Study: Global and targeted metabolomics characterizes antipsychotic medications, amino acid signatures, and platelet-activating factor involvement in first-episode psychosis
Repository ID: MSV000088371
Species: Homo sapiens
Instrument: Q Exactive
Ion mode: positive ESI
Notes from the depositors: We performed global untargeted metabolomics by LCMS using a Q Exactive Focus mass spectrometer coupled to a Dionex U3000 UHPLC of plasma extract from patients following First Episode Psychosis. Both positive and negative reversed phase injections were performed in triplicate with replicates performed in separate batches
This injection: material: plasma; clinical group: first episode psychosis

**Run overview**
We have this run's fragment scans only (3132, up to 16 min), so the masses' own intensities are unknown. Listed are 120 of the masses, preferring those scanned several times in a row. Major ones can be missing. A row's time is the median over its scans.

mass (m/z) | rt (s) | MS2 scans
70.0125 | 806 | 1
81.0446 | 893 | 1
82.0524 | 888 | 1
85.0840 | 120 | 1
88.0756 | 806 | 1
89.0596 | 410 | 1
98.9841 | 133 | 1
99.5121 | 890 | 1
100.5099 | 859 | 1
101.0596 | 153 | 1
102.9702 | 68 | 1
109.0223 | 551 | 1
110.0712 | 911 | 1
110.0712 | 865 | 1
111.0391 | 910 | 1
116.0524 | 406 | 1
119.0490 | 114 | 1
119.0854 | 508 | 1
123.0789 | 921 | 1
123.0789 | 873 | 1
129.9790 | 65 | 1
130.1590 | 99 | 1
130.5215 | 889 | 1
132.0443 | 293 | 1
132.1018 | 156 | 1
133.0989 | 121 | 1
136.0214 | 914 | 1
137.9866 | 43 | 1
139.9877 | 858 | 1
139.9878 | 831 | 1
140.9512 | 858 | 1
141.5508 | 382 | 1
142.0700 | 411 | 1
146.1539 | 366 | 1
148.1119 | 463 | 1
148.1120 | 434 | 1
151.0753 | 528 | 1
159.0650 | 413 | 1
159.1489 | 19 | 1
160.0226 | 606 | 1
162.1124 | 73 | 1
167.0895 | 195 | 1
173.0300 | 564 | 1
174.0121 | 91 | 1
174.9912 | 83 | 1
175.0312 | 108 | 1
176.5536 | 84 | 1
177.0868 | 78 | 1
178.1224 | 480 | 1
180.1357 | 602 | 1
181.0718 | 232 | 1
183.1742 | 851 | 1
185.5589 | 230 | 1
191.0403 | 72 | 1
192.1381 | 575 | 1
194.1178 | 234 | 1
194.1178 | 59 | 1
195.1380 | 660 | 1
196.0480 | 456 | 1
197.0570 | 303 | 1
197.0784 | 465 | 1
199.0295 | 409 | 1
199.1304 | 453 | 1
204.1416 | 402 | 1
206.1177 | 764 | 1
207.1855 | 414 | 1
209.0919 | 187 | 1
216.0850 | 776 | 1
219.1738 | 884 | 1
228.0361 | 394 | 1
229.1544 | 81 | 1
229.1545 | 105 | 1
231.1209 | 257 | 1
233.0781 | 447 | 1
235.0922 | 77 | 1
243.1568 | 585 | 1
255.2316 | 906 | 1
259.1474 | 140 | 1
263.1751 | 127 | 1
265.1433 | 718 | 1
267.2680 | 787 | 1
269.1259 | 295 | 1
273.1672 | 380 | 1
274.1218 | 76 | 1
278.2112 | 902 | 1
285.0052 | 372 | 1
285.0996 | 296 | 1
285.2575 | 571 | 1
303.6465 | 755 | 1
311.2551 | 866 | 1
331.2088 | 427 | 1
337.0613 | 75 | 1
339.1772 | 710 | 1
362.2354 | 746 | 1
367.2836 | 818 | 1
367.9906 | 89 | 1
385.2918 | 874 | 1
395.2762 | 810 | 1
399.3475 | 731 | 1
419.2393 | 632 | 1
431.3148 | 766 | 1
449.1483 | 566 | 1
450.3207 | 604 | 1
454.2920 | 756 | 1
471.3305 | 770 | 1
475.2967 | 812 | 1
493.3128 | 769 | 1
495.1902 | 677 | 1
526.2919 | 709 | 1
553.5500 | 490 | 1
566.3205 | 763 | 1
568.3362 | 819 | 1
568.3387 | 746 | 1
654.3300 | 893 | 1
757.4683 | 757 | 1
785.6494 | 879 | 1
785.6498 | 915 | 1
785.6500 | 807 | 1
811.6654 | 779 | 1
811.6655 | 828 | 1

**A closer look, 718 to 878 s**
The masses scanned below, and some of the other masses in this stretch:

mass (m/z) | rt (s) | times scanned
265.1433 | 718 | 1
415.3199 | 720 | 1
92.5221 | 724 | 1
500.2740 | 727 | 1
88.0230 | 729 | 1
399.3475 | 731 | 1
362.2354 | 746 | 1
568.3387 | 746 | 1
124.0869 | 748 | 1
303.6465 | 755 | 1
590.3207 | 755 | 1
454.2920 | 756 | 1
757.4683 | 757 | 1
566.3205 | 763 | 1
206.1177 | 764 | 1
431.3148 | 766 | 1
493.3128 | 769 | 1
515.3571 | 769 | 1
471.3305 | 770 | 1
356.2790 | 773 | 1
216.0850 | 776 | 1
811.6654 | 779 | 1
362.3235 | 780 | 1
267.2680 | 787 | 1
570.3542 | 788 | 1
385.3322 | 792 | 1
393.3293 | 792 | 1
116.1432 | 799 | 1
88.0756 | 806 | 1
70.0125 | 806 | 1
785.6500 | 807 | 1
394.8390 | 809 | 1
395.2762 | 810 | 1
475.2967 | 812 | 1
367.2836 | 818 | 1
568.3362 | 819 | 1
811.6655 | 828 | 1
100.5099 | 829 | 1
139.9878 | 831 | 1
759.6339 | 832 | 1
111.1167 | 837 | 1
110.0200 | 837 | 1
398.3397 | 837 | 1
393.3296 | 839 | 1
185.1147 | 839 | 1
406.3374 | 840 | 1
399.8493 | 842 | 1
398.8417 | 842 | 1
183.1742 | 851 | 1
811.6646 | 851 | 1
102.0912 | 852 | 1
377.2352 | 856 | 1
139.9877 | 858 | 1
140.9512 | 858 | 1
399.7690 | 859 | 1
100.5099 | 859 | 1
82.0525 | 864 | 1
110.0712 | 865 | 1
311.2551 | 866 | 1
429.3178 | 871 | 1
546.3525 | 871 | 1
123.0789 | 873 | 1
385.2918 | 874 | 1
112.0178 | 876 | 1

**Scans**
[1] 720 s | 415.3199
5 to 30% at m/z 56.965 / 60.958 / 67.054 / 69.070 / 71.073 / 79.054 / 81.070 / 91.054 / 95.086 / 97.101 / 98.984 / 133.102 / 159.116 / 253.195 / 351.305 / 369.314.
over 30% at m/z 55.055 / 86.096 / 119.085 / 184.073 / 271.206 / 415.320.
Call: Mass differences fit CH2O2 to 369.314, CH2O2 + H2O to 351.305. Fragments with one fitting formula: 159.116 C12H15+, 133.102 C10H13+, 119.085 C9H11+, 97.101 C7H13+, 95.086 C7H11+, 91.054 C7H7+, 86.096 C5H12N+, 81.070 C6H9+, 79.054 C6H7+, 69.070 C5H9+, 67.054 C5H7+, 55.055 C4H7+. Possible markers: 91.054 (benzyl or tropylium).

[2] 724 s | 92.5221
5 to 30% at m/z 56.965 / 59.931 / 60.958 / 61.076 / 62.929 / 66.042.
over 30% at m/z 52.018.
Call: No confident match or formula.

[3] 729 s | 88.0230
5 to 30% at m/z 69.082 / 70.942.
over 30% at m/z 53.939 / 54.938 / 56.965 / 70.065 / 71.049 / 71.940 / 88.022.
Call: Not annotated.

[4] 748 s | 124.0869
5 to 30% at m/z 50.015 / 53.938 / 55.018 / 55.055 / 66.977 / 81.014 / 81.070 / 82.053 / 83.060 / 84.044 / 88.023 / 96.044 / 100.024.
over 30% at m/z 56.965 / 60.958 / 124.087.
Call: Reads as inorganic or metal-containing ion. A better scan would help confirm this.

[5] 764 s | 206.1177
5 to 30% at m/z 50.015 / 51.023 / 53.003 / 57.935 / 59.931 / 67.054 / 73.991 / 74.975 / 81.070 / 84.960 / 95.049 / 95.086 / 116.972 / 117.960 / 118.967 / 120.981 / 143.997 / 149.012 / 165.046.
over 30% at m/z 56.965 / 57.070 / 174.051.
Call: Best ion formula, uncertain: C12H16NO2+. Much of the strong signal is not assigned to this ion.

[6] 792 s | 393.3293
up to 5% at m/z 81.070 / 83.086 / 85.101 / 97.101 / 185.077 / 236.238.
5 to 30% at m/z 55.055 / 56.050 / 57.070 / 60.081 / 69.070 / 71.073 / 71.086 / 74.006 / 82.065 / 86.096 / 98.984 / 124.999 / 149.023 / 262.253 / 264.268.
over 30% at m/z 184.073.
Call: Fragments with one fitting formula: 86.096 C5H12N+, 82.065 C5H8N+, 71.086 C5H11+, 69.070 C5H9+, 60.081 C3H10N+, 57.070 C4H9+, 56.050 C3H6N+, 55.055 C4H7+.

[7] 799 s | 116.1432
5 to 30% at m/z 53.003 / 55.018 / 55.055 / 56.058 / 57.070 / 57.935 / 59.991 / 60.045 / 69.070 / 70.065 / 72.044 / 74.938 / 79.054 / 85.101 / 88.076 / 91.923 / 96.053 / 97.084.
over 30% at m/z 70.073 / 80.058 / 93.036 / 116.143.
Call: Mass differences fit CH5N to 85.101, C3H9N to 57.070. Fragments with one fitting formula: 85.101 C6H13+, 57.070 C4H9+.

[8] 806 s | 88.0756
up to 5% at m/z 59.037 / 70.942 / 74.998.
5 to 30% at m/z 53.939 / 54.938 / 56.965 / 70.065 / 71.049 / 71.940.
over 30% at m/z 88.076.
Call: C4H10NO+; most likely C4H9NO as [M+H]+. No structure assigned.

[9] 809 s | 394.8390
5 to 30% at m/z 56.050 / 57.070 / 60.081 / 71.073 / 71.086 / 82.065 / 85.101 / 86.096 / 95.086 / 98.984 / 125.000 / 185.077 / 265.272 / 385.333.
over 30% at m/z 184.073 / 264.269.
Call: Fragments with one fitting formula: 95.086 C7H11+, 86.096 C5H12N+, 85.101 C6H13+, 82.065 C5H8N+, 71.086 C5H11+, 60.081 C3H10N+, 57.070 C4H9+, 56.050 C3H6N+.

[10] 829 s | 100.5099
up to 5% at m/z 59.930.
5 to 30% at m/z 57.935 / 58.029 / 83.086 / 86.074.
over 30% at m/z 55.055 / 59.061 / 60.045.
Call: Unassigned.

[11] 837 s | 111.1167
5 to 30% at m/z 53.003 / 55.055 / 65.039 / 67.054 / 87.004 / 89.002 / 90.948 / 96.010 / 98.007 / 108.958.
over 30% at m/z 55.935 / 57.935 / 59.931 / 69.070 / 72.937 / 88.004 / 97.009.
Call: Best ion formula, uncertain: C8H15+. May be an in-source fragment. Much of the strong signal is not assigned to this ion.

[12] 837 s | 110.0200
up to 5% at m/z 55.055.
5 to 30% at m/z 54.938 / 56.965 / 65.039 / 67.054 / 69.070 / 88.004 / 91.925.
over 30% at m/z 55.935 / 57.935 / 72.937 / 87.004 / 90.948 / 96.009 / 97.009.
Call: Reads as inorganic or metal-containing ion.

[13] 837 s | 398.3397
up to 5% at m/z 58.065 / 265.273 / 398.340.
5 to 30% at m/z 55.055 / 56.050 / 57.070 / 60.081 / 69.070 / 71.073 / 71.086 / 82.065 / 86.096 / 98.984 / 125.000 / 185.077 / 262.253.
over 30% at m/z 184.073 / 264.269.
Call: Fragments with one fitting formula: 86.096 C5H12N+, 82.065 C5H8N+, 71.086 C5H11+, 69.070 C5H9+, 60.081 C3H10N+, 57.070 C4H9+, 56.050 C3H6N+, 55.055 C4H7+.

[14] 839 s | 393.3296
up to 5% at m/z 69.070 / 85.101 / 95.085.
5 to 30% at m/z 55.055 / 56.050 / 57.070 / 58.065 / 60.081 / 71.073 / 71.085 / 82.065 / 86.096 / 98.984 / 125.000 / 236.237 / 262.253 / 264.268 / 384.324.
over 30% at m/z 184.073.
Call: Fragments with one fitting formula: 86.096 C5H12N+, 82.065 C5H8N+, 71.085 C5H11+, 60.081 C3H10N+, 58.065 C3H8N+, 57.070 C4H9+, 56.050 C3H6N+, 55.055 C4H7+.

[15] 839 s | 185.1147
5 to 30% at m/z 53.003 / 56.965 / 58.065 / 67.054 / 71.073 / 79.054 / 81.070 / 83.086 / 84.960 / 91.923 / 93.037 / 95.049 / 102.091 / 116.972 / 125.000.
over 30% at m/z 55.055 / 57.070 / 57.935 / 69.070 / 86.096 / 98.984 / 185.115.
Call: Fragments with one fitting formula: 57.070 C4H9+.

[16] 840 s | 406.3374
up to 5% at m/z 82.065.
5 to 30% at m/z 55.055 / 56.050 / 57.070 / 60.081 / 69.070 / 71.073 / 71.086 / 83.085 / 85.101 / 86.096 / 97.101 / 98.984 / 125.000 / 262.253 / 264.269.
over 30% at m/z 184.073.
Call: Fragments with one fitting formula: 97.101 C7H13+, 86.096 C5H12N+, 85.101 C6H13+, 83.085 C6H11+, 71.086 C5H11+, 69.070 C5H9+, 60.081 C3H10N+, 57.070 C4H9+, 56.050 C3H6N+, 55.055 C4H7+.

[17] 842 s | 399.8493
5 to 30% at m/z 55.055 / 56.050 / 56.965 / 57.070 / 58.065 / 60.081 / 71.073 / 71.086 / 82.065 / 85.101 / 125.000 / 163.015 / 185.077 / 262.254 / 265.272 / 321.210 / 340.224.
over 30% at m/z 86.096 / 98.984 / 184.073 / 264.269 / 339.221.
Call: Fragments with one fitting formula: 86.096 C5H12N+, 85.101 C6H13+, 82.065 C5H8N+, 71.086 C5H11+, 60.081 C3H10N+, 58.065 C3H8N+, 57.070 C4H9+, 56.050 C3H6N+, 55.055 C4H7+.

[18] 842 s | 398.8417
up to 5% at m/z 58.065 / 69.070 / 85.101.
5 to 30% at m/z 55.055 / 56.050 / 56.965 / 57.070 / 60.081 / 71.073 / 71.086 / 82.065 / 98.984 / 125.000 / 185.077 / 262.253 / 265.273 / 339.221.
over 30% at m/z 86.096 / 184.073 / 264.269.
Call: Fragments with one fitting formula: 86.096 C5H12N+, 82.065 C5H8N+, 71.086 C5H11+, 60.081 C3H10N+, 57.070 C4H9+, 56.050 C3H6N+, 55.055 C4H7+.

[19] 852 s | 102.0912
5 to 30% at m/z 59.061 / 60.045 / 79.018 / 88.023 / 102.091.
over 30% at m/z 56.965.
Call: Best ion formula, uncertain: C5H12NO+. The call may need more than this one scan. Much of the strong signal is not assigned to this ion.

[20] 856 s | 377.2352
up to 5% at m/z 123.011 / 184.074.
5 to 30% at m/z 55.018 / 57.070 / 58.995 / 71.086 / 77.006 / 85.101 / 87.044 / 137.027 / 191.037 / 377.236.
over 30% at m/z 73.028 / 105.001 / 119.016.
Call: C19H37O5S+; most likely C19H36O5S as [M+H]+. No structure assigned. Class: Carboxylic acids and derivatives.
Peak formulas, by exact mass:
  55.018 C3H3O+
  57.070 C4H9+
  58.995 C2H3S+
  71.086 C5H11+
  73.028 C3H5O2+
  77.006 C2H5OS+
  85.101 C6H13+
  87.044 C4H7O2+
  105.001 C3H5O2S+
  119.016 C4H7O2S+
  123.011 C3H7O3S+
  137.027 C4H9O3S+
  191.037 C7H11O4S+
  377.236 precursor

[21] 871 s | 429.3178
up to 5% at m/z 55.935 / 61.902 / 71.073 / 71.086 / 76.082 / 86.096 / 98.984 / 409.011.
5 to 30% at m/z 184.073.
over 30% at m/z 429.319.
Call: Fragments with one fitting formula: 86.096 C5H12N+, 71.086 C5H11+.

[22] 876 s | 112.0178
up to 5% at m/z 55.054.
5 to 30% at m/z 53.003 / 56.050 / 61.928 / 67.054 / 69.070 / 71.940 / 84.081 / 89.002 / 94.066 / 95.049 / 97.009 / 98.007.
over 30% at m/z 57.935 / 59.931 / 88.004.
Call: Not annotated.

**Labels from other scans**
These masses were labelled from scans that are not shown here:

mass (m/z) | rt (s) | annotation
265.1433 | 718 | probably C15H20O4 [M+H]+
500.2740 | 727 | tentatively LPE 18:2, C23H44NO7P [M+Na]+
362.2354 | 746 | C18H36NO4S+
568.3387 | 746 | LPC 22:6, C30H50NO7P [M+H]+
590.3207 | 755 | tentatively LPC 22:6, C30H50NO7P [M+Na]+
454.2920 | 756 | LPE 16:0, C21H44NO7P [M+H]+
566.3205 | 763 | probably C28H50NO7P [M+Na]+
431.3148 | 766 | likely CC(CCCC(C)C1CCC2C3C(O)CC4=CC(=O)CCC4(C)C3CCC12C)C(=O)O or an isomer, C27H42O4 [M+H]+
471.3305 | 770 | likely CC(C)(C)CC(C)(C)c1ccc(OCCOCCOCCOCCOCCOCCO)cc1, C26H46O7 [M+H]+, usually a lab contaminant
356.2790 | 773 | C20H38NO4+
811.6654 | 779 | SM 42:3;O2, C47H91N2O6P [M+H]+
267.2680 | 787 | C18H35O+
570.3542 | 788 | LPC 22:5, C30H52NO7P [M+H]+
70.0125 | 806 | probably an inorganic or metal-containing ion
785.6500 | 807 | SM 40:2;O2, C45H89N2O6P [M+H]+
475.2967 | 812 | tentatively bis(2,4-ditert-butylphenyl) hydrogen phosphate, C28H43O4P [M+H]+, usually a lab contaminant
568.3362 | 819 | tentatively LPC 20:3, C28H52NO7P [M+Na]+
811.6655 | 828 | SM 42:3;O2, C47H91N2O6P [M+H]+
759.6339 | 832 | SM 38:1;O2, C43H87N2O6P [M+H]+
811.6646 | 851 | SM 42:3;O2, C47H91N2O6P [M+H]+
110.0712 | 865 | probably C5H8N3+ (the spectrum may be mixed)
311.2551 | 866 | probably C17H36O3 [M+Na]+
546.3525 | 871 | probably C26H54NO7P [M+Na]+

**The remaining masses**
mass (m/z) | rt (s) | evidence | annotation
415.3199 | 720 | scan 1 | unassigned
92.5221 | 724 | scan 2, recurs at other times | unassigned (perhaps background, or a peak's tail)
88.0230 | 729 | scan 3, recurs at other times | unassigned (perhaps background, or a peak's tail)
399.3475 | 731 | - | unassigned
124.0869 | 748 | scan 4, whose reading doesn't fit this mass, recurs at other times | unassigned (perhaps background, or a peak's tail)
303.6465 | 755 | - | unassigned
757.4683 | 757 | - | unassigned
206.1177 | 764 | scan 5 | tentatively C12H16NO2+ (the spectrum may be mixed)
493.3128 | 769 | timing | probably [M+Na]+ of the molecule that gives 471.3305 (C26H46O7), usually a lab contaminant
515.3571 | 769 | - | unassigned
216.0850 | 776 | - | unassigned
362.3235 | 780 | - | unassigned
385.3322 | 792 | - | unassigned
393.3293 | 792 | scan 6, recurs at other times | unassigned (perhaps background, or a peak's tail)
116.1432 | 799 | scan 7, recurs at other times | unassigned (perhaps background, or a peak's tail)
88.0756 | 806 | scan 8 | probably C4H9NO [M+H]+
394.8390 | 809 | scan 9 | unassigned
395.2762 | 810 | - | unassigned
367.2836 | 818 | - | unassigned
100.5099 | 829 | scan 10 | unassigned
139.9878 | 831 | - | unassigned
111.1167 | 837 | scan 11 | tentatively C8H15+ (the spectrum may be mixed)
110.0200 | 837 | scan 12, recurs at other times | probably an inorganic or metal-containing ion (perhaps background, or a peak's tail)
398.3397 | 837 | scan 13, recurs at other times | unassigned (perhaps background, or a peak's tail)
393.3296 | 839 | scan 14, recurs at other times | unassigned (perhaps background, or a peak's tail)
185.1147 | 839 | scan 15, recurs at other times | unassigned (perhaps background, or a peak's tail)
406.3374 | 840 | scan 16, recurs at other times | unassigned (perhaps background, or a peak's tail)
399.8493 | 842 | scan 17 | unassigned
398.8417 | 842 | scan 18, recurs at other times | unassigned (perhaps background, or a peak's tail)
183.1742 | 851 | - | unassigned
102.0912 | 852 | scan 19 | tentatively C5H12NO+ (the spectrum may be mixed)
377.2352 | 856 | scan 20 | probably C19H36O5S [M+H]+
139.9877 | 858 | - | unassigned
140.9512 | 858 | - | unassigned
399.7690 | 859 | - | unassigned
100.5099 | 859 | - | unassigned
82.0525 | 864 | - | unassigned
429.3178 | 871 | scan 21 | unassigned
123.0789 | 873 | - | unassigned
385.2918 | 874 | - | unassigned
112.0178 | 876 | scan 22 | unassigned

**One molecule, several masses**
- At 770 s, 2 masses probably come from one molecule, likely CC(C)(C)CC(C)(C)c1ccc(OCCOCCOCCOCCOCCOCCO)cc1 (C26H46O7), usually a lab contaminant: 471.3305 [M+H]+ and 493.3128 [M+Na]+.